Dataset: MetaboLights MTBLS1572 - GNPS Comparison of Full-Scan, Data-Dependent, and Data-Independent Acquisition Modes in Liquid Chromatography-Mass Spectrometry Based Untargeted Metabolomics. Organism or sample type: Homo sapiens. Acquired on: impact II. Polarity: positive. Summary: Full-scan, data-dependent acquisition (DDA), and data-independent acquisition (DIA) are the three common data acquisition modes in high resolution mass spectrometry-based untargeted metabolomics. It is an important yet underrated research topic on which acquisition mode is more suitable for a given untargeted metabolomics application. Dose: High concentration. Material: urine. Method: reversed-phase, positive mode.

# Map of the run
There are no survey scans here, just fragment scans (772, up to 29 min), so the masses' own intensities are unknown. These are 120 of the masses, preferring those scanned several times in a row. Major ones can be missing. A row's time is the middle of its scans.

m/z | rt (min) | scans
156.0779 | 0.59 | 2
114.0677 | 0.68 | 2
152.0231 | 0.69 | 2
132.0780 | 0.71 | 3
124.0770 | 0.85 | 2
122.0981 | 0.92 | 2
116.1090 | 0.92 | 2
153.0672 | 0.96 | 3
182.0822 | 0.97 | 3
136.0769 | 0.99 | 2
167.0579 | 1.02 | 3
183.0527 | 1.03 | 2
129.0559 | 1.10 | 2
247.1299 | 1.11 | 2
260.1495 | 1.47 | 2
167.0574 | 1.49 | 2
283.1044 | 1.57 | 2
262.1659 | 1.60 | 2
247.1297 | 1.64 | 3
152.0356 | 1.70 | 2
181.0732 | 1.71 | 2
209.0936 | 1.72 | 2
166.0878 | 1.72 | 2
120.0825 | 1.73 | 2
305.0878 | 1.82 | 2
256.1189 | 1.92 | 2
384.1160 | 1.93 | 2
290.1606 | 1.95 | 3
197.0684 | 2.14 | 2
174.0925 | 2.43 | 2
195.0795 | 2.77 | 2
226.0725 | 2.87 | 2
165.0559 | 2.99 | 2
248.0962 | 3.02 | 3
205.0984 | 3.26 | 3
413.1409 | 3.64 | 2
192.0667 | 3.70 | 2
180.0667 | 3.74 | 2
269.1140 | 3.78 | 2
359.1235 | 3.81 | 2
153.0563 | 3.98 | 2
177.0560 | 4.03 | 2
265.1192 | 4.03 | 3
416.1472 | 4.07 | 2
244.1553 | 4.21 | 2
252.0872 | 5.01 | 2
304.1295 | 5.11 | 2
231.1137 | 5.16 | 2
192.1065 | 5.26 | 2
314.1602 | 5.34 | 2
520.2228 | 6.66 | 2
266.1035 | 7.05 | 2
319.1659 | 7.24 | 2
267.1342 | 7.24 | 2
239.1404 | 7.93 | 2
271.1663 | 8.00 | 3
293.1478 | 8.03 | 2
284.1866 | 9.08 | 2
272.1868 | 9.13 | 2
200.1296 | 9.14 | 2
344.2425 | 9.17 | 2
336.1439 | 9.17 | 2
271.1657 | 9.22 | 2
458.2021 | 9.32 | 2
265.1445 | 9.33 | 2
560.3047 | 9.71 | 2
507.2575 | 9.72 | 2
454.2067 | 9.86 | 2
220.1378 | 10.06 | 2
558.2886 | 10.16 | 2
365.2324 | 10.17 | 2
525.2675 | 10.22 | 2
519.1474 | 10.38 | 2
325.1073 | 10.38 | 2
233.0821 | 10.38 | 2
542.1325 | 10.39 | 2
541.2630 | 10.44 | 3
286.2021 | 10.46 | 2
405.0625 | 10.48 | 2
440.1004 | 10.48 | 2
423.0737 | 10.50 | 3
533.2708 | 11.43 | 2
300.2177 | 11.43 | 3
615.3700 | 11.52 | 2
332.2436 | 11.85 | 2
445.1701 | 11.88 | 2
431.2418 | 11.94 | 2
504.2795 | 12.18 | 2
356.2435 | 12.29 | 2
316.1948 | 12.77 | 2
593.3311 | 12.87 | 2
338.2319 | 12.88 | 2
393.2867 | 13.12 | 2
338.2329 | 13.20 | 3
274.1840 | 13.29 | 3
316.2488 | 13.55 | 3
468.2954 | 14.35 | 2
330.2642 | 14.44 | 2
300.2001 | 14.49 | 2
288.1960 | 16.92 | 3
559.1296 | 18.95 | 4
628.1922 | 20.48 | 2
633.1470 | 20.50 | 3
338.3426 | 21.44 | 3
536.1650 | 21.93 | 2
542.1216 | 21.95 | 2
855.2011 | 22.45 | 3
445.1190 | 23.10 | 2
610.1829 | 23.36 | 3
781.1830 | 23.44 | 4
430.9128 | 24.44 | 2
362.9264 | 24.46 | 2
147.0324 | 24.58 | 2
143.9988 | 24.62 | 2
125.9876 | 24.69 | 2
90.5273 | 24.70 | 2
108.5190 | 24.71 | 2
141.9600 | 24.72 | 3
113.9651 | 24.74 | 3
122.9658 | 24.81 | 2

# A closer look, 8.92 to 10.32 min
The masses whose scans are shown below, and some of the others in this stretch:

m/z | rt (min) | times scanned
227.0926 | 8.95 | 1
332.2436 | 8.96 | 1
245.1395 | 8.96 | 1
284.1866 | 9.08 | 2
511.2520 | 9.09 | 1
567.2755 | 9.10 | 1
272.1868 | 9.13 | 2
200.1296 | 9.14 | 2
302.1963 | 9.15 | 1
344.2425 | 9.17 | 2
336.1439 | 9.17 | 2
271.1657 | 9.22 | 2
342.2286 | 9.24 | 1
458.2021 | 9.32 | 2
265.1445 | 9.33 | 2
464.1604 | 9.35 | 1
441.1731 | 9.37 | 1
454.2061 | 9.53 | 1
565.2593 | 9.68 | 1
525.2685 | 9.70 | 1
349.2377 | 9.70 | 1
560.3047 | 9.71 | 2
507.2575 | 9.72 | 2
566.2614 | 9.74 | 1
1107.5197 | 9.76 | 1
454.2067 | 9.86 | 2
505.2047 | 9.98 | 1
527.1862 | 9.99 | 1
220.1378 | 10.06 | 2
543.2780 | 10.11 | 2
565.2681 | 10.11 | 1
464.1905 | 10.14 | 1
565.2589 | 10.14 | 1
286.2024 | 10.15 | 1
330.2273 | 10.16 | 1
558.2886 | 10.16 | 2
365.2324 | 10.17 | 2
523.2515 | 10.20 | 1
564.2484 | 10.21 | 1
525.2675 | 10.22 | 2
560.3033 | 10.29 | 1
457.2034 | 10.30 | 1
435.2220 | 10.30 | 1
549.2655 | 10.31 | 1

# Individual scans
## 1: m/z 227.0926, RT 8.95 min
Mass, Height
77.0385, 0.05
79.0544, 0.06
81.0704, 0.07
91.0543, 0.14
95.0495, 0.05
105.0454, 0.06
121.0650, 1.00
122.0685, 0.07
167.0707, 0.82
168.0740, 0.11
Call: C11H15O5+; most likely C11H14O5 as [M+H]+. No structure assigned.
Peaks:
- m/z 167.0707 C9H11O3+ (C2H4O2 lost)
- m/z 121.0650 C8H9O+ (C3H6O4 lost)
- m/z 95.0495 C6H7O+ (C5H8O4 lost)
- m/z 91.0543 C7H7+ (C4H8O5 lost)
- m/z 81.0704 C6H9+ (C5H6O5 lost)
- m/z 79.0544 C6H7+ (C5H8O5 lost)
- m/z 77.0385 C6H5+ (C5H10O5 lost)
Possible structures for C11H14O5 [M+H]+ (probability):
- 3-(3-methylfuran-2,5-diyl)-dipropionic acid, Cc1cc(CCC(=O)O)oc1CCC(=O)O 0.42
- 3,4-dimethyl-5-carboxymethyl-2-furanpropanoic acid, Cc1c(CCC(=O)O)oc(CC(=O)O)c1C 0.13
- not listed 0.45

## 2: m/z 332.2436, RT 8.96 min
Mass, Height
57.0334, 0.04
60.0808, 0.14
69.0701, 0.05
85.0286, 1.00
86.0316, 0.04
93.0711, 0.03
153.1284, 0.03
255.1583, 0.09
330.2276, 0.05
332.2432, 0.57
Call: Fragments are those of a acylcarnitine. Mass fits CAR 10:0;O, C17H33NO5, as [M+H]+.
Peaks:
- m/z 332.2432 precursor
- m/z 255.1583 C14H23O4+
- m/z 85.0286 C4H5O2+
- m/z 69.0701 C5H9+
- m/z 60.0808 C3H10N+

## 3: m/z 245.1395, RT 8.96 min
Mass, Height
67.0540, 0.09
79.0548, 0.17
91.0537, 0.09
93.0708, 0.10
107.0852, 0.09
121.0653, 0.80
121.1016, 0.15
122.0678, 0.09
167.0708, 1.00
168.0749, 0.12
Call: C12H21O5+; most likely C12H20O5 as [M+H]+. No structure assigned.
Peaks:
- m/z 167.0708 C9H11O3+
- m/z 121.1016 C9H13+ (C3H8O5 lost)
- m/z 121.0653 C8H9O+
- m/z 107.0852 C8H11+ (C4H10O5 lost)
- m/z 93.0708 C7H9+ (C5H12O5 lost)
- m/z 91.0537 C7H7+
- m/z 79.0548 C6H7+ (C6H14O5 lost)
- m/z 67.0540 C5H7+ (C7H14O5 lost)

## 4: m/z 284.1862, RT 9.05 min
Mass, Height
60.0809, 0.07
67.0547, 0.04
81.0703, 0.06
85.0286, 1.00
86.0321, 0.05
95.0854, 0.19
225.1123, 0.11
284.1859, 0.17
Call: Lipid: CAR 8:2 (C15H25NO4, [M+H]+).
Peaks:
- m/z 284.1859 precursor
- m/z 225.1123 C12H17O4+ (C3H9N lost)
- m/z 95.0854 C7H11+ (C8H15NO4 lost)
- m/z 85.0286 C4H5O2+ (C11H21NO2 lost)
- m/z 81.0703 C6H9+
- m/z 67.0547 C5H7+
- m/z 60.0809 C3H10N+

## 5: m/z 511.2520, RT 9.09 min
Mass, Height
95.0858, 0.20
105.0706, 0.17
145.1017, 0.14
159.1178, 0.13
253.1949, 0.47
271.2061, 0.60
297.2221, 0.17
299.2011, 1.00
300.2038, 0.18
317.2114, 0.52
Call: C26H39O10+; most likely C26H38O10 as [M+H]+. No structure assigned.
Peaks:
- m/z 317.2114 C20H29O3+ (C6H10O7 lost)
- m/z 299.2011 C20H27O2+
- m/z 297.2221 C21H29O+
- m/z 271.2061 C19H27O+
- m/z 253.1949 C19H25+
- m/z 159.1178 C12H15+
- m/z 145.1017 C11H13+
- m/z 105.0706 C8H9+
- m/z 95.0858 C7H11+

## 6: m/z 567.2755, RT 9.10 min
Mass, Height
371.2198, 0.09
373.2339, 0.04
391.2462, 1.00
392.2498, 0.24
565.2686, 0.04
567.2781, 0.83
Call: C27H44NaO11+; most likely C27H44O11 as [M+Na]+. No structure assigned.
Peaks:
- m/z 567.2781 precursor
- m/z 391.2462 C21H36NaO5+ (C6H8O6 lost)
- m/z 371.2198 C21H32NaO4+ (C6H12O7 lost)

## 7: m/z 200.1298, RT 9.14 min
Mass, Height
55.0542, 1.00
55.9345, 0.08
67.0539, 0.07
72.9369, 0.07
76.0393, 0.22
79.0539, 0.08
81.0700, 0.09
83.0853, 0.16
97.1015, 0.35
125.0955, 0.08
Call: Ranked ion formulas (unconfirmed): C10H18NO3+ 0.52. The first would be C10H17NO3 as [M+H]+. Assuming C10H18NO3+: peaks explained: 125.0955 C8H13O+, 97.1015 C7H13+, 83.0853 C6H11+, 81.0700 C6H9+, 79.0539 C6H7+, 76.0393 C2H6NO2+, 67.0539 C5H7+, 55.0542 C4H7+.

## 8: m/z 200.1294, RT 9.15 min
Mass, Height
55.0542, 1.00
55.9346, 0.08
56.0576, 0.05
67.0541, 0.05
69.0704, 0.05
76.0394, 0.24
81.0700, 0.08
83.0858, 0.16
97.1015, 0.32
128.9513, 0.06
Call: Ranked ion formulas (unconfirmed): C10H18NO3+ 0.55. Assuming C10H18NO3+: assigned ions: 97.1015 C7H13+, 83.0858 C6H11+, 81.0700 C6H9+, 76.0394 C2H6NO2+, 69.0704 C5H9+, 67.0541 C5H7+, 55.0542 C4H7+.

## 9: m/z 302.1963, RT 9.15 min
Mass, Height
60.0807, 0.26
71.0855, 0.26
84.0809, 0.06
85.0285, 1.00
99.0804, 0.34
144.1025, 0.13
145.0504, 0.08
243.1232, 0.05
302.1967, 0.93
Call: Lipid: CAR 8:1;O (C15H27NO5, [M+H]+).
Peaks:
- m/z 302.1967 precursor
- m/z 243.1232 C12H19O5+ (C3H9N lost)
- m/z 145.0504 C6H9O4+ (C9H19NO lost)
- m/z 144.1025 C7H14NO2+ (C8H14O3 lost)
- m/z 99.0804 C6H11O+
- m/z 85.0285 C4H5O2+
- m/z 84.0809 C5H10N+
- m/z 71.0855 C5H11+
- m/z 60.0807 C3H10N+

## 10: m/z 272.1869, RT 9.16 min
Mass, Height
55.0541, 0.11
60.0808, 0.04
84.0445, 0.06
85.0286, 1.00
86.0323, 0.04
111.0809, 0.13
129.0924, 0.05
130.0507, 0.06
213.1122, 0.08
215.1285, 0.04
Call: Level 3: CAR 7:1 | C14H25NO4 | [M+H]+. The chain is known only by its carbons and double bonds.
Peaks:
- m/z 215.1285 C11H19O4+ (C3H7N lost)
- m/z 213.1122 C11H17O4+ (C3H9N lost)
- m/z 130.0507 C5H8NO3+ (C9H18O lost)
- m/z 129.0924 C7H13O2+ (C7H13NO2 lost)
- m/z 111.0809 C7H11O+ (C7H15NO3 lost)
- m/z 85.0286 C4H5O2+ (C10H21NO2 lost)
- m/z 84.0445 C4H6NO+ (C10H20O3 lost)
- m/z 55.0541 C4H7+

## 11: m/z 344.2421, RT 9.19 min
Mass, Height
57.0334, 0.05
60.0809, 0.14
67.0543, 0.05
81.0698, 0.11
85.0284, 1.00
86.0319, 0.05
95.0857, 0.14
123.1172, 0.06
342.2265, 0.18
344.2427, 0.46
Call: A weak lead: CAR 11:1;O, C18H33NO5, [M+H]+.
Peaks:
- m/z 344.2427 precursor
- m/z 123.1172 C9H15+
- m/z 95.0857 C7H11+
- m/z 85.0284 C4H5O2+
- m/z 81.0698 C6H9+
- m/z 67.0543 C5H7+
- m/z 60.0809 C3H10N+
- m/z 57.0334 C3H5O+

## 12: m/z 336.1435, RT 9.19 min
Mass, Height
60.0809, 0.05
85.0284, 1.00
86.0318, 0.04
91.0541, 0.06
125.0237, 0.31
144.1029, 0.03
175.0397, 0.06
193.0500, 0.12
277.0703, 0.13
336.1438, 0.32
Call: Ion formula C17H22NO6+; adduct and structure open.
Peaks:
- m/z 336.1438 precursor
- m/z 277.0703 C14H13O6+ (C3H9N lost)
- m/z 193.0500 C10H9O4+ (C7H13NO2 lost)
- m/z 175.0397 C10H7O3+ (C7H15NO3 lost)
- m/z 125.0237 C6H5O3+
- m/z 91.0541 C7H7+
- m/z 85.0284 C4H5O2+
- m/z 60.0809 C3H10N+

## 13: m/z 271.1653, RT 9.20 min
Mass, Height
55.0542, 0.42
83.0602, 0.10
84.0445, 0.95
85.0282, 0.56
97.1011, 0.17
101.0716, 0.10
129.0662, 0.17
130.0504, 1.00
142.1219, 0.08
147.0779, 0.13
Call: C13H23N2O4+; most likely C13H22N2O4 as [M+H]+. No structure assigned.
Peaks:
- m/z 147.0779 C5H11N2O3+ (C8H12O lost)
- m/z 142.1219 C8H16NO+ (C5H7NO3 lost)
- m/z 130.0504 C5H8NO3+ (C8H15NO lost)
- m/z 129.0662 C5H9N2O2+ (C8H14O2 lost)
- m/z 101.0716 C4H9N2O+ (C9H14O3 lost)
- m/z 97.1011 C7H13+ (C6H10N2O4 lost)
- m/z 85.0282 C4H5O2+ (C9H18N2O2 lost)
- m/z 84.0445 C4H6NO+ (C9H17NO3 lost)
- m/z 83.0602 C4H7N2+ (C9H16O4 lost)
- m/z 55.0542 C4H7+

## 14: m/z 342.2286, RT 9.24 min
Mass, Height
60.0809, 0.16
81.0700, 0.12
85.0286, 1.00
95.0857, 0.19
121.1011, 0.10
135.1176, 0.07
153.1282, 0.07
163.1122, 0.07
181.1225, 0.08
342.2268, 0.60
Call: acylcarnitine; CAR 11:2;O; C18H31NO5; [M+H]+.
Peaks:
- m/z 342.2268 precursor
- m/z 181.1225 C11H17O2+ (C7H15NO3 lost)
- m/z 163.1122 C11H15O+ (C7H17NO4 lost)
- m/z 153.1282 C10H17O+ (C8H15NO4 lost)
- m/z 135.1176 C10H15+
- m/z 121.1011 C9H13+
- m/z 95.0857 C7H11+
- m/z 85.0286 C4H5O2+
- m/z 81.0700 C6H9+
- m/z 60.0809 C3H10N+

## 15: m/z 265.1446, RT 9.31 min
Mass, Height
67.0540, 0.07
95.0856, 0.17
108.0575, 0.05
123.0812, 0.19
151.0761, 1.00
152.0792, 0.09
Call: Tentatively Gamma-CEHC, Cc1c(O)cc2c(c1C)OC(C)(CCC(=O)O)CC2 (C15H20O4, [M+H]+). Class: Benzopyrans.
Peaks:
- m/z 151.0761 C9H11O2+ (C6H10O2 lost)
- m/z 123.0812 C8H11O+ (C7H10O3 lost)
- m/z 95.0856 C7H11+ (C8H10O4 lost)
- m/z 67.0540 C5H7+ (C10H14O4 lost)
Possible structures for C15H20O4 [M+H]+ (probability):
- Gamma-CEHC, Cc1c(O)cc2c(c1C)OC(C)(CCC(=O)O)CC2 0.59
- Cc1cc2c(c(C)c1O)CC(CC(=O)O)C(C)(C)O2 0.05
- Cc1cc2c(c(C)c1O)CCC(C)(CCC(=O)O)O2 0.04
- Cc1cc(O)c(C)c2c1OC(C)(CCC(=O)O)CC2 0.03
- not listed 0.29

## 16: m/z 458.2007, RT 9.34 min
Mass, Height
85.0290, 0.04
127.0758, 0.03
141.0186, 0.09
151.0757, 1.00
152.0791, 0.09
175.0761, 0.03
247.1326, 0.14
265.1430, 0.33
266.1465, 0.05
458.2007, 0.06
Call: C21H32NO10+; most likely C21H28O10 as [M+NH4]+. No structure assigned. Class: Organooxygen compounds.
Peaks:
- m/z 458.2007 precursor
- m/z 265.1430 C15H21O4+ (C6H11NO6 lost)
- m/z 247.1326 C15H19O3+
- m/z 151.0757 C9H11O2+
- m/z 141.0186 C6H5O4+
Possible structures for C21H28O10 [M+NH4]+ (probability):
- gamma-CEHC glucuronide, Cc1c(OC2OC(C(=O)O)C(O)C(O)C2O)cc2c(c1C)OC(C)(CCC(=O)O)CC2 0.38
- not listed 0.62

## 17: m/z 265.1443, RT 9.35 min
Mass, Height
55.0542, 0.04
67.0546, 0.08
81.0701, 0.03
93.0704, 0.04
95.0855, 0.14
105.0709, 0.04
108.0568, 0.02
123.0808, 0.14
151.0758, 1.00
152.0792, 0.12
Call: Tentatively Gamma-CEHC, Cc1c(O)cc2c(c1C)OC(C)(CCC(=O)O)CC2 (C15H20O4, [M+H]+).
Peaks:
- m/z 151.0758 C9H11O2+ (C6H10O2 lost)
- m/z 123.0808 C8H11O+ (C7H10O3 lost)
- m/z 95.0855 C7H11+ (C8H10O4 lost)
- m/z 93.0704 C7H9+ (C8H12O4 lost)
- m/z 67.0546 C5H7+ (C10H14O4 lost)
- m/z 55.0542 C4H7+
Possible structures for C15H20O4 [M+H]+ (probability):
- Gamma-CEHC, Cc1c(O)cc2c(c1C)OC(C)(CCC(=O)O)CC2 0.57
- Cc1cc2c(c(C)c1O)CC(CC(=O)O)C(C)(C)O2 0.05
- Cc1cc2c(c(C)c1O)CCC(C)(CCC(=O)O)O2 0.04
- Cc1cc(O)c(C)c2c1OC(C)(CCC(=O)O)CC2 0.03
- not listed 0.31

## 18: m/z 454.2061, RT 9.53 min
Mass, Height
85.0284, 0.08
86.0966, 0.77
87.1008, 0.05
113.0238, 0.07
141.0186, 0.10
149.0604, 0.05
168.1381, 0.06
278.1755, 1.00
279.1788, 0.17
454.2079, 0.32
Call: C22H32NO9+; most likely C22H31NO9 as [M+H]+. No structure assigned.
Peaks:
- m/z 454.2079 precursor
- m/z 278.1755 C16H24NO3+ (C6H8O6 lost)
- m/z 168.1381 C10H18NO+
- m/z 149.0604 C9H9O2+
- m/z 141.0186 C6H5O4+
- m/z 113.0238 C5H5O3+
- m/z 86.0966 C5H12N+
- m/z 85.0284 C4H5O2+
Possible structures for C22H31NO9 [M+H]+ (probability):
- O=C(O)C1OC(Oc2cc(CCCCC(=O)N3CCCCC3)ccc2O)C(O)C(O)C1O (in silico) 0.12
- O=C(O)C1OC(Oc2ccc(CCCCC(=O)N3CCCCC3)cc2O)C(O)C(O)C1O (in silico) 0.10
- not listed 0.78

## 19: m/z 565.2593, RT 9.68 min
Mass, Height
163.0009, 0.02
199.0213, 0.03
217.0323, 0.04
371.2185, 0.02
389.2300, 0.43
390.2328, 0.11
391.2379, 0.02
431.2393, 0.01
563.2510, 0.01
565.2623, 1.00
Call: C27H42NaO11+; most likely C27H42O11 as [M+Na]+. No structure assigned.
Peaks:
- m/z 565.2623 precursor
- m/z 389.2300 C21H34NaO5+ (C6H8O6 lost)
- m/z 199.0213 C6H8NaO6+
Possible structures for C27H42O11 [M+Na]+ (probability):
- Cortolone-3-glucuronide, CC12CC(OC3OC(C(=O)O)C(O)C(O)C3O)CCC1CCC1C2C(=O)CC2(C)C1CCC2(O)C(O)CO 0.21
- CC12CCC(O)CC1CCC1C2C(O)CC2(C)C1CCC2(O)C(=O)COC1OC(C(=O)O)C(O)C(O)C1O 0.11
- CC12CCC(OC3OC(C(=O)O)C(O)C(O)C3O)CC1CCC1C2C(O)CC2(C)C1CCC2(O)C(=O)CO 0.08
- CC12CC(=O)C(OC3OC(C(=O)O)C(O)C(O)C3O)CC1CCC1C2C(O)CC2(C)C1CCC2(O)CCO 0.05
- not listed 0.55

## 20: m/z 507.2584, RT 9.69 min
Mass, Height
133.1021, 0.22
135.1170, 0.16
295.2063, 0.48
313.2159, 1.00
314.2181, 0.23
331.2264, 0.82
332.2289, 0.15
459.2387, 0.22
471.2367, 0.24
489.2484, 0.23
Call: Tentative composition C27H39O9+. Another ion of the same compound would help confirm this.
Peaks:
- m/z 489.2484 C27H37O8+ (H2O lost)
- m/z 471.2367 C27H35O7+ (2 H2O lost)
- m/z 459.2387 C26H35O7+ (CH4O2 lost)
- m/z 331.2264 C21H31O3+ (C6H8O6 lost)
- m/z 313.2159 C21H29O2+ (C6H10O7 lost)
- m/z 295.2063 C21H27O+
- m/z 135.1170 C10H15+
- m/z 133.1021 C10H13+

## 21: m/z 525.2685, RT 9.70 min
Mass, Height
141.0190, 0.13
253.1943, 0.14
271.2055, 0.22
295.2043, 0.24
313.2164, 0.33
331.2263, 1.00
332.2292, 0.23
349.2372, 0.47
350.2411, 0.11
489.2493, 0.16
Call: C27H41O10+; most likely C27H40O10 as [M+H]+. No structure assigned.
Peaks:
- m/z 489.2493 C27H37O8+ (2 H2O lost)
- m/z 349.2372 C21H33O4+ (C6H8O6 lost)
- m/z 331.2263 C21H31O3+ (C6H10O7 lost)
- m/z 313.2164 C21H29O2+
- m/z 295.2043 C21H27O+
- m/z 271.2055 C19H27O+
- m/z 253.1943 C19H25+
- m/z 141.0190 C6H5O4+
Possible structures (probability):
- CC12CC(=O)C3C(CCC4CC(OC5OC(C(=O)O)C(O)C(O)C5O)CCC43C)C1CCC2C(=O)CO as [M+H]+ 0.17
- Cortolone-3-glucuronide, CC12CC(OC3OC(C(=O)O)C(O)C(O)C3O)CCC1CCC1C2C(=O)CC2(C)C1CCC2(O)C(O)CO as [M+H-H2O]+ 0.11
- CC12CC(=O)C3C(CCC4CC(O)CCC43C)C1CCC2C(=O)COC1OC(C(=O)O)C(O)C(O)C1O as [M+H]+ 0.10
- not listed 0.62

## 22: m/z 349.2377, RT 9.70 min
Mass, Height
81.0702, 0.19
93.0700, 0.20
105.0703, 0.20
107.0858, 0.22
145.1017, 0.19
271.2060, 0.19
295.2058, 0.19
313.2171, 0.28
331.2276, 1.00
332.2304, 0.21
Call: Level 3: related to the [M+H-H2O]+ ion of PGB1, CCCCCC(O)C=CC1=C(CCCCCCC(=O)O)C(=O)CC1, with +CH2O (+30.0106 Da). That gives C21H33O4+. The formula is firmer than the structure.
Peaks:
- m/z 331.2276 C21H31O3+ (H2O lost)
- m/z 313.2171 C21H29O2+ (2 H2O lost)
- m/z 295.2058 C21H27O+ (3 H2O lost)
- m/z 271.2060 C19H27O+ (C2H6O3 lost)
- m/z 145.1017 C11H13+
- m/z 107.0858 C8H11+
- m/z 105.0703 C8H9+
- m/z 93.0700 C7H9+
- m/z 81.0702 C6H9+

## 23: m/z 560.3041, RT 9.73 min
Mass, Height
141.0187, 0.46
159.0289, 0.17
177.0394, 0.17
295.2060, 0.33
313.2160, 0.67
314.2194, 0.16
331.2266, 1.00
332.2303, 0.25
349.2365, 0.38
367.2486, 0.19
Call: Comes out with scan 19, and the two masses fit one molecule, C27H42O11, as [M+Na]+ there and [M+NH4]+ here. That would make the ion C27H46NO11+.
Peaks:
- m/z 367.2486 C21H35O5+ (C6H11NO6 lost)
- m/z 349.2365 C21H33O4+
- m/z 331.2266 C21H31O3+
- m/z 295.2060 C21H27O+
- m/z 177.0394 C6H9O6+
- m/z 159.0289 C6H7O5+
- m/z 141.0187 C6H5O4+
Possible structures for C27H42O11 [M+NH4]+ (probability):
- Cortolone-3-glucuronide, CC12CC(OC3OC(C(=O)O)C(O)C(O)C3O)CCC1CCC1C2C(=O)CC2(C)C1CCC2(O)C(O)CO 0.16
- CC12CCC(OC3OC(C(=O)O)C(O)C(O)C3O)CC1CCC1C2C(=O)CC2(C)C1CCC2(O)C(O)CO 0.09
- CC12CCC(O)CC1CCC1C2C(O)CC2(C)C1CCC2(O)C(=O)COC1OC(C(=O)O)C(O)C(O)C1O 0.08
- not listed 0.67

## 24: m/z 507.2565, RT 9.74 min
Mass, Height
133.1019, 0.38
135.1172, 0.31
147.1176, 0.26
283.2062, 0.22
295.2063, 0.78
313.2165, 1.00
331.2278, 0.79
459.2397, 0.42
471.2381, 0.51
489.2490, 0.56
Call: Elutes with scan 21, and together they fit one molecule, C27H40O10, as [M+H]+ there and [M+H-H2O]+ here. From this scan alone: Mass differences fit 2 H2O to 471.2381. Low-mass fragments fit 147.1176 C11H15+, 133.1019 C10H13+. Ranked ion formulas (unconfirmed): C22H39N2O11+ 0.20.

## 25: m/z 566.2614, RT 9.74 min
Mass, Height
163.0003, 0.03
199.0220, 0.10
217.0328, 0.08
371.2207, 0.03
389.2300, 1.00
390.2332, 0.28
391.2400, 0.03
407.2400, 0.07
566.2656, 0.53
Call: Tentative composition C27H42NaO11+. What was isolated is the M+1 isotope of that ion.

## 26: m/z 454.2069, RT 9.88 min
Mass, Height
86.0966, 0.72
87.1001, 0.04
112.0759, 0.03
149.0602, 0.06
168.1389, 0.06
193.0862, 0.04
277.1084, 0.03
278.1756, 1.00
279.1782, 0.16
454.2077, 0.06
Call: C22H32NO9+; most likely C22H31NO9 as [M+H]+. No structure assigned.
Peaks:
- m/z 454.2077 precursor
- m/z 278.1756 C16H24NO3+ (C6H8O6 lost)
- m/z 168.1389 C10H18NO+
- m/z 149.0602 C9H9O2+
- m/z 86.0966 C5H12N+
Possible structures for C22H31NO9 [M+H]+ (probability):
- O=C(O)C1OC(Oc2cc(CCCCC(=O)N3CCCCC3)ccc2O)C(O)C(O)C1O (in silico) 0.12
- O=C(O)C1OC(Oc2ccc(CCCCC(=O)N3CCCCC3)cc2O)C(O)C(O)C1O (in silico) 0.10
- not listed 0.78

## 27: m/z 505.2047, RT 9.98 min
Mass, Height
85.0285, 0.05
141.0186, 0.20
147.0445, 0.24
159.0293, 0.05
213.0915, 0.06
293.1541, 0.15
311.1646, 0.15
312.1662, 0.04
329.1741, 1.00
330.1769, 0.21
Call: C26H33O10+; most likely C26H32O10 as [M+H]+. No structure assigned.
Peaks:
- m/z 329.1741 C20H25O4+ (C6H8O6 lost)
- m/z 311.1646 C20H23O3+ (C6H10O7 lost)
- m/z 293.1541 C20H21O2+
- m/z 213.0915 C14H13O2+
- m/z 159.0293 C6H7O5+
- m/z 147.0445 C9H7O2+
- m/z 141.0186 C6H5O4+
- m/z 85.0285 C4H5O2+

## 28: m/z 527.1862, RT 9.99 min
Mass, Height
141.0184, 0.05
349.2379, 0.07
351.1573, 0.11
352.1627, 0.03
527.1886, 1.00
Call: Appears at about the same time as scan 27, and the two masses fit one molecule, C26H32O10, as [M+H]+ there and [M+Na]+ here. So this ion is probably C26H32NaO10+.
Peaks:
- m/z 527.1886 precursor
- m/z 351.1573 C20H24NaO4+ (C6H8O6 lost)
- m/z 141.0184 C6H5O4+

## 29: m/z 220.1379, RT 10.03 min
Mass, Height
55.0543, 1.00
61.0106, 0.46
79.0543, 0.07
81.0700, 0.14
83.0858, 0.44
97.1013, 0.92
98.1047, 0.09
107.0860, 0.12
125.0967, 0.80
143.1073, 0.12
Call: Tentative composition C10H22NO2S+. A better scan would help confirm this.
Peaks:
- m/z 143.1073 C8H15O2+ (C2H7NS lost)
- m/z 125.0967 C8H13O+
- m/z 107.0860 C8H11+
- m/z 97.1013 C7H13+ (C3H9NO2S lost)
- m/z 83.0858 C6H11+ (C4H11NO2S lost)
- m/z 81.0700 C6H9+
- m/z 79.0543 C6H7+
- m/z 61.0106 C2H5S+ (C8H17NO2 lost)
- m/z 55.0543 C4H7+ (C6H15NO2S lost)

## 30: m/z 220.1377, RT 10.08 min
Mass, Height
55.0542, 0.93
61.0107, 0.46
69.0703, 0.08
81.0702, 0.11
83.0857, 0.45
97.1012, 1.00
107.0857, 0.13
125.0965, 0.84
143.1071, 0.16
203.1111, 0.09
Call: Ion formula C10H22NO2S+; adduct and structure open. A better scan would help confirm this.
Peaks:
- m/z 203.1111 C10H19O2S+ (NH3 lost)
- m/z 143.1071 C8H15O2+ (C2H7NS lost)
- m/z 125.0965 C8H13O+
- m/z 107.0857 C8H11+
- m/z 97.1012 C7H13+ (C3H9NO2S lost)
- m/z 83.0857 C6H11+ (C4H11NO2S lost)
- m/z 81.0702 C6H9+
- m/z 69.0703 C5H9+ (C5H13NO2S lost)
- m/z 61.0107 C2H5S+ (C8H17NO2 lost)
- m/z 55.0542 C4H7+ (C6H15NO2S lost)

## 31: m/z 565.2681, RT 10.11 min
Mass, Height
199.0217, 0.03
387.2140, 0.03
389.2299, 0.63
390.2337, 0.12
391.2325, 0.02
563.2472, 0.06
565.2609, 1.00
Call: C27H42NaO11+; most likely C27H42O11 as [M+Na]+. No structure assigned.
Peaks:
- m/z 565.2609 precursor
- m/z 389.2299 C21H34NaO5+ (C6H8O6 lost)
Possible structures for C27H42O11 [M+Na]+ (probability):
- Cortolone-3-glucuronide, CC12CC(OC3OC(C(=O)O)C(O)C(O)C3O)CCC1CCC1C2C(=O)CC2(C)C1CCC2(O)C(O)CO 0.21
- CC12CCC(O)CC1CCC1C2C(O)CC2(C)C1CCC2(O)C(=O)COC1OC(C(=O)O)C(O)C(O)C1O 0.11
- CC12CCC(OC3OC(C(=O)O)C(O)C(O)C3O)CC1CCC1C2C(O)CC2(C)C1CCC2(O)C(=O)CO 0.08
- CC12CC(=O)C(OC3OC(C(=O)O)C(O)C(O)C3O)CC1CCC1C2C(O)CC2(C)C1CCC2(O)CCO 0.05
- not listed 0.55

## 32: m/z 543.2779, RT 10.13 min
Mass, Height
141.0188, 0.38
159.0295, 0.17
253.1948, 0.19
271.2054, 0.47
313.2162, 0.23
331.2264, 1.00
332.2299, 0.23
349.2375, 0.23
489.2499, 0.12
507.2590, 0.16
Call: C27H43O11+; most likely C27H42O11 as [M+H]+. No structure assigned. Class: Steroids and steroid derivatives.
Peaks:
- m/z 507.2590 C27H39O9+ (2 H2O lost)
- m/z 489.2499 C27H37O8+ (3 H2O lost)
- m/z 349.2375 C21H33O4+ (C6H10O7 lost)
- m/z 331.2264 C21H31O3+
- m/z 313.2162 C21H29O2+
- m/z 271.2054 C19H27O+
- m/z 253.1948 C19H25+
- m/z 159.0295 C6H7O5+
- m/z 141.0188 C6H5O4+
Possible structures for C27H42O11 [M+H]+ (probability):
- CC12CCC(OC3OC(C(=O)O)C(O)C(O)C3O)CC1CCC1C2C(=O)CC2(C)C1CCC2(O)C(O)CO 0.16
- Cortolone-3-glucuronide, CC12CC(OC3OC(C(=O)O)C(O)C(O)C3O)CCC1CCC1C2C(=O)CC2(C)C1CCC2(O)C(O)CO 0.07
- CC12CCC(O)CC1CCC1C2C(O)CC2(C)C1CCC2(O)C(=O)COC1OC(C(=O)O)C(O)C(O)C1O 0.04
- not listed 0.73

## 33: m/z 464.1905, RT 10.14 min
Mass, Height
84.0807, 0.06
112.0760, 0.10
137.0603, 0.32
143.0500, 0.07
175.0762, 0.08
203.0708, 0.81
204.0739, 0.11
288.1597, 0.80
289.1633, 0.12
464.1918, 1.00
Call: C23H30NO9+; most likely C23H29NO9 as [M+H]+. No structure assigned.
Peaks:
- m/z 464.1918 precursor
- m/z 288.1597 C17H22NO3+ (C6H8O6 lost)
- m/z 203.0708 C12H11O3+
- m/z 175.0762 C11H11O2+
- m/z 143.0500 C10H7O+
- m/z 137.0603 C8H9O2+
- m/z 112.0760 C6H10NO+
- m/z 84.0807 C5H10N+
Possible structures for C23H29NO9 [M+H]+ (probability):
- COc1cc(C=CC=CC(=O)N2CCCCC2)ccc1OC1OC(C(=O)O)C(O)C(O)C1O (in silico) 0.21
- COc1ccc(C=CC=CC(=O)N2CCCCC2)cc1OC1OC(C(=O)O)C(O)C(O)C1O (in silico) 0.03
- not listed 0.76

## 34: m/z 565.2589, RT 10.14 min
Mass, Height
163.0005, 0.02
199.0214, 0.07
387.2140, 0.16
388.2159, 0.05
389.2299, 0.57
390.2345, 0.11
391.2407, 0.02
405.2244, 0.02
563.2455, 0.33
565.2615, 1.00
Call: Appears at about the same time as scan 32, and together they fit one molecule, C27H42O11, as [M+H]+ there and [M+Na]+ here. The ion is then C27H42NaO11+.
Peaks:
- m/z 565.2615 precursor
- m/z 389.2299 C21H34NaO5+ (C6H8O6 lost)
- m/z 199.0214 C6H8NaO6+
Possible structures for C27H42O11 [M+Na]+ (probability):
- Cortolone-3-glucuronide, CC12CC(OC3OC(C(=O)O)C(O)C(O)C3O)CCC1CCC1C2C(=O)CC2(C)C1CCC2(O)C(O)CO 0.46
- CC12CCC(O)CC1CCC1C2C(O)CC2(C)C1CCC2(O)C(=O)COC1OC(C(=O)O)C(O)C(O)C1O 0.06
- CC12CCC(OC3OC(C(=O)O)C(O)C(O)C3O)CC1CCC1C2C(O)CC2(C)C1CCC2(O)C(=O)CO 0.04
- not listed 0.44

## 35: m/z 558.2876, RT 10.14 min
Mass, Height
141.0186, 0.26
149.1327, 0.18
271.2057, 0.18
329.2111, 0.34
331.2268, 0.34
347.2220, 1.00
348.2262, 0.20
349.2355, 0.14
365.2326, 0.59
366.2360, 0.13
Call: C27H44NO11+; most likely C27H40O11 as [M+NH4]+. No structure assigned. A better scan would help confirm this.
Peaks:
- m/z 365.2326 C21H33O5+ (C6H11NO6 lost)
- m/z 349.2355 C21H33O4+
- m/z 347.2220 C21H31O4+
- m/z 331.2268 C21H31O3+
- m/z 329.2111 C21H29O3+
- m/z 271.2057 C19H27O+
- m/z 149.1327 C11H17+
- m/z 141.0186 C6H5O4+
Possible structures for C27H40O11 [M+NH4]+ (probability):
- CC12CCC(OC3OC(C(=O)O)C(O)C(O)C3O)CC1CCC1C2C(=O)CC2(C)C1CCC2(O)C(=O)CO 0.31
- CC12CCC(O)CC1CCC1C2C(=O)CC2(C)C1CCC2(O)C(=O)COC1OC(C(=O)O)C(O)C(O)C1O 0.12
- Tetrahydroaldosterone-3-glucuronide, CC12CCC(OC3OC(C(=O)O)C(O)C(O)C3O)CC1CCC1C2C2CC3(C(O)O2)C(C(=O)CO)CCC13 0.06
- not listed 0.51

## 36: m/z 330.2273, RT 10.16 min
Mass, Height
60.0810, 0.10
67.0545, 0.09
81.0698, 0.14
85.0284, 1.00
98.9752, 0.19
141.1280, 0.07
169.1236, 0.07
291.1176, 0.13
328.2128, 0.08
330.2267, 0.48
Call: Level 3: CAR 10:1;O | C17H31NO5 | [M+H]+.
Peaks:
- m/z 330.2267 precursor
- m/z 169.1236 C10H17O2+ (C7H15NO3 lost)
- m/z 141.1280 C9H17O+ (C8H15NO4 lost)
- m/z 85.0284 C4H5O2+
- m/z 81.0698 C6H9+
- m/z 67.0545 C5H7+
- m/z 60.0810 C3H10N+

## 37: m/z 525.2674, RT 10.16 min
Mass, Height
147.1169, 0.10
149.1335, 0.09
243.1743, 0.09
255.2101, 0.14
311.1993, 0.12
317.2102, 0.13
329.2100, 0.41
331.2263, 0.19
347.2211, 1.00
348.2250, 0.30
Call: C27H41O10+; most likely C27H40O10 as [M+H]+. No structure assigned.
Peaks:
- m/z 347.2211 C21H31O4+ (C6H10O6 lost)
- m/z 331.2263 C21H31O3+ (C6H10O7 lost)
- m/z 329.2100 C21H29O3+ (C6H12O7 lost)
- m/z 317.2102 C20H29O3+
- m/z 311.1993 C21H27O2+
- m/z 255.2101 C19H27+
- m/z 243.1743 C17H23O+
- m/z 149.1335 C11H17+
- m/z 147.1169 C11H15+

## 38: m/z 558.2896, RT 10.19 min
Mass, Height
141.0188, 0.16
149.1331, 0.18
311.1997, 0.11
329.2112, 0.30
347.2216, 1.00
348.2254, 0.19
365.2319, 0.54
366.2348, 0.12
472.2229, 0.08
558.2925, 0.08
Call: C27H44NO11+; most likely C27H40O11 as [M+NH4]+. No structure assigned. Class: Steroids and steroid derivatives.
Peaks:
- m/z 558.2925 precursor
- m/z 472.2229 C22H34NO10+ (C5H10O lost)
- m/z 365.2319 C21H33O5+ (C6H11NO6 lost)
- m/z 347.2216 C21H31O4+
- m/z 329.2112 C21H29O3+
- m/z 149.1331 C11H17+
- m/z 141.0188 C6H5O4+
Possible structures for C27H40O11 [M+NH4]+ (probability):
- CC12CCC(OC3OC(C(=O)O)C(O)C(O)C3O)CC1CCC1C2C(=O)CC2(C)C1CCC2(O)C(=O)CO 0.43
- CC12CCC(O)CC1CCC1C2C(=O)CC2(C)C1CCC2(O)C(=O)COC1OC(C(=O)O)C(O)C(O)C1O 0.17
- Tetrahydroaldosterone-3-glucuronide, CC12CCC(OC3OC(C(=O)O)C(O)C(O)C3O)CC1CCC1C2C2CC3(C(O)O2)C(C(=O)CO)CCC13 0.08
- not listed 0.32

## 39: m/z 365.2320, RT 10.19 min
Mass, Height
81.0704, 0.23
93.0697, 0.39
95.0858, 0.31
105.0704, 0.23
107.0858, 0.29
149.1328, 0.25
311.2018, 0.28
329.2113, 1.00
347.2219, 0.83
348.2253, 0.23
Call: Mass differences fit H2O to 347.2219, 2 H2O to 329.2113, 3 H2O to 311.2018. Ranked ion formulas (unconfirmed): C16H33N2O7+ 0.13.

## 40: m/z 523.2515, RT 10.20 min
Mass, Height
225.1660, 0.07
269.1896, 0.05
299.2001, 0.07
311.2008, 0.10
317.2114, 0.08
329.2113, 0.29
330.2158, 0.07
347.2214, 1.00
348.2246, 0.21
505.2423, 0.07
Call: Comes out with scan 35, and the two masses fit one molecule, C27H40O11, as [M+NH4]+ there and [M+H-H2O]+ here. So this ion is probably C27H39O10+.
Peaks:
- m/z 505.2423 C27H37O9+ (H2O lost)
- m/z 347.2214 C21H31O4+ (C6H8O6 lost)
- m/z 329.2113 C21H29O3+ (C6H10O7 lost)
- m/z 317.2114 C20H29O3+
- m/z 311.2008 C21H27O2+
- m/z 299.2001 C20H27O2+
- m/z 269.1896 C19H25O+
- m/z 225.1660 C17H21+

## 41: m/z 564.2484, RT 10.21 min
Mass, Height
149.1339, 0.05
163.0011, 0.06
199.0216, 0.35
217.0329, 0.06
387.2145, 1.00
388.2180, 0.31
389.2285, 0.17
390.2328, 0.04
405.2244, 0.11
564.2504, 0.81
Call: Low-mass fragments fit 149.1339 C11H17+. Ranked ion formulas (unconfirmed): C25H42NO11S+ 0.30.

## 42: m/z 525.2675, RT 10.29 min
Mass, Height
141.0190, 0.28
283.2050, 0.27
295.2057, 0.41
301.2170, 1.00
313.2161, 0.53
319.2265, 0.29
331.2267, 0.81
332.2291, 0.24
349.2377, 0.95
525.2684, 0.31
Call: C27H41O10+; most likely C27H40O10 as [M+H]+. No structure assigned.
Peaks:
- m/z 525.2684 precursor
- m/z 349.2377 C21H33O4+ (C6H8O6 lost)
- m/z 331.2267 C21H31O3+ (C6H10O7 lost)
- m/z 319.2265 C20H31O3+
- m/z 313.2161 C21H29O2+
- m/z 301.2170 C20H29O2+
- m/z 295.2057 C21H27O+
- m/z 283.2050 C20H27O+
- m/z 141.0190 C6H5O4+
Possible structures for C27H40O10 [M+H]+ (probability):
- CC12CC(=O)C3C(CCC4CC(O)CCC43C)C1CCC2C(=O)COC1OC(C(=O)O)C(O)C(O)C1O 0.08
- CC12CC(=O)C3C(CCC4CC(OC5OC(C(=O)O)C(O)C(O)C5O)CCC43C)C1CCC2C(=O)CO 0.07
- CC12CCC(=O)CC1CCC1C2CCC2(C)C1CCC2(O)C(=O)COC1OC(C(=O)O)C(O)C(O)C1O (in silico) 0.03
- not listed 0.82

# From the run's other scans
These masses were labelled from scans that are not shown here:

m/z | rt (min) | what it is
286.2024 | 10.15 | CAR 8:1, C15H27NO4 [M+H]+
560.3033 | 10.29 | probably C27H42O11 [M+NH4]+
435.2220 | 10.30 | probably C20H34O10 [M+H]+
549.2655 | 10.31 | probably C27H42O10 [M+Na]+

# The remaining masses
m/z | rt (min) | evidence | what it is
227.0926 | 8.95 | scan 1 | probably C11H14O5 [M+H]+
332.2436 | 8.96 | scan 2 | CAR 10:0;O, C17H33NO5 [M+H]+
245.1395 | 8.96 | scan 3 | probably C12H20O5 [M+H]+
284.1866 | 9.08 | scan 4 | CAR 8:2, C15H25NO4 [M+H]+
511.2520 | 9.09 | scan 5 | probably C26H38O10 [M+H]+
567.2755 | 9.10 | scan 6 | probably C27H44O11 [M+Na]+
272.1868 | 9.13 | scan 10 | CAR 7:1, C14H25NO4 [M+H]+
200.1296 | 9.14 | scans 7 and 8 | unlabelled
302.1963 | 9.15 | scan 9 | CAR 8:1;O, C15H27NO5 [M+H]+
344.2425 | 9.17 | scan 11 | tentatively CAR 11:1;O, C18H33NO5 [M+H]+
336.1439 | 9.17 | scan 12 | C17H22NO6+
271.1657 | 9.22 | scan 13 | probably C13H22N2O4 [M+H]+
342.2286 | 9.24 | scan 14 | CAR 11:2;O, C18H31NO5 [M+H]+
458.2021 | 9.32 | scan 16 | probably C21H28O10 [M+NH4]+
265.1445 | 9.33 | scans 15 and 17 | tentatively Gamma-CEHC, C15H20O4 [M+H]+
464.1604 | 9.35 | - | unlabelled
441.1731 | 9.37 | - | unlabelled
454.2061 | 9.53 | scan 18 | probably C22H31NO9 [M+H]+
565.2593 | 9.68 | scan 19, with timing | probably [M+Na]+ of the molecule that gives 560.3047 (C27H42O11)
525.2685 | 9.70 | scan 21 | probably C27H40O10 [M+H]+
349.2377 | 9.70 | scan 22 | C21H33O4+
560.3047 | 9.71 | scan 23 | probably C27H42O11 [M+NH4]+
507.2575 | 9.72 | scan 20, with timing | probably [M+H-H2O]+ of the molecule that gives 525.2685 (C27H40O10)
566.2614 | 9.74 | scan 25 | perhaps an isotope peak of C27H42NaO11+
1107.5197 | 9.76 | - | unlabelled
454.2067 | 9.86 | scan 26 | probably C22H31NO9 [M+H]+
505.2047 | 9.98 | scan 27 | probably C26H32O10 [M+H]+
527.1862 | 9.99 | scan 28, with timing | probably [M+Na]+ of the molecule that gives 505.2047 (C26H32O10)
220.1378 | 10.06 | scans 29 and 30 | tentatively C10H22NO2S+
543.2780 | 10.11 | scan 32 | probably C27H42O11 [M+H]+
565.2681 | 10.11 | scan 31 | probably C27H42O11 [M+Na]+
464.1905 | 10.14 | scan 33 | probably C23H29NO9 [M+H]+
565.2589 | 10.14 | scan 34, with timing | probably [M+Na]+ of the molecule that gives 543.2780 (C27H42O11)
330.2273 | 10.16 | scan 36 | CAR 10:1;O, C17H31NO5 [M+H]+
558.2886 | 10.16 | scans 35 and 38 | probably C27H40O11 [M+NH4]+
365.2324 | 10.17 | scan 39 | unlabelled
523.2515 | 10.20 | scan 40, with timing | probably [M+H-H2O]+ of the molecule that gives 558.2886 (C27H40O11)
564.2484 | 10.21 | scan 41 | unlabelled
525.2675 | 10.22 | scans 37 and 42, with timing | probably [M+H-H2O]+ of the molecule that gives 560.3033 (C27H42O11)
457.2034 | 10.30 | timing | probably [M+Na]+ of the molecule that gives 435.2220 (C20H34O10)

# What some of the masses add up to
- At 9.70 min, 2 masses probably come from one molecule, C27H40O10: 525.2685 [M+H]+ and 507.2575 [M+H-H2O]+.
- At 9.71 min, 2 masses probably come from one molecule, C27H42O11: 560.3047 [M+NH4]+ and 565.2593 [M+Na]+.
- At 9.98 min, 2 masses probably come from one molecule, C26H32O10: 505.2047 [M+H]+ and 527.1862 [M+Na]+.
- At 10.11 min, 2 masses probably come from one molecule, C27H42O11: 543.2780 [M+H]+ and 565.2589 [M+Na]+.
- At 10.16 min, 2 masses probably come from one molecule, C27H40O11: 558.2886 [M+NH4]+ and 523.2515 [M+H-H2O]+.
- At 10.29 min, 2 masses probably come from one molecule, C27H42O11: 560.3033 [M+NH4]+ and 525.2675 [M+H-H2O]+.
- At 10.30 min, 2 masses probably come from one molecule, C20H34O10: 435.2220 [M+H]+ and 457.2034 [M+Na]+.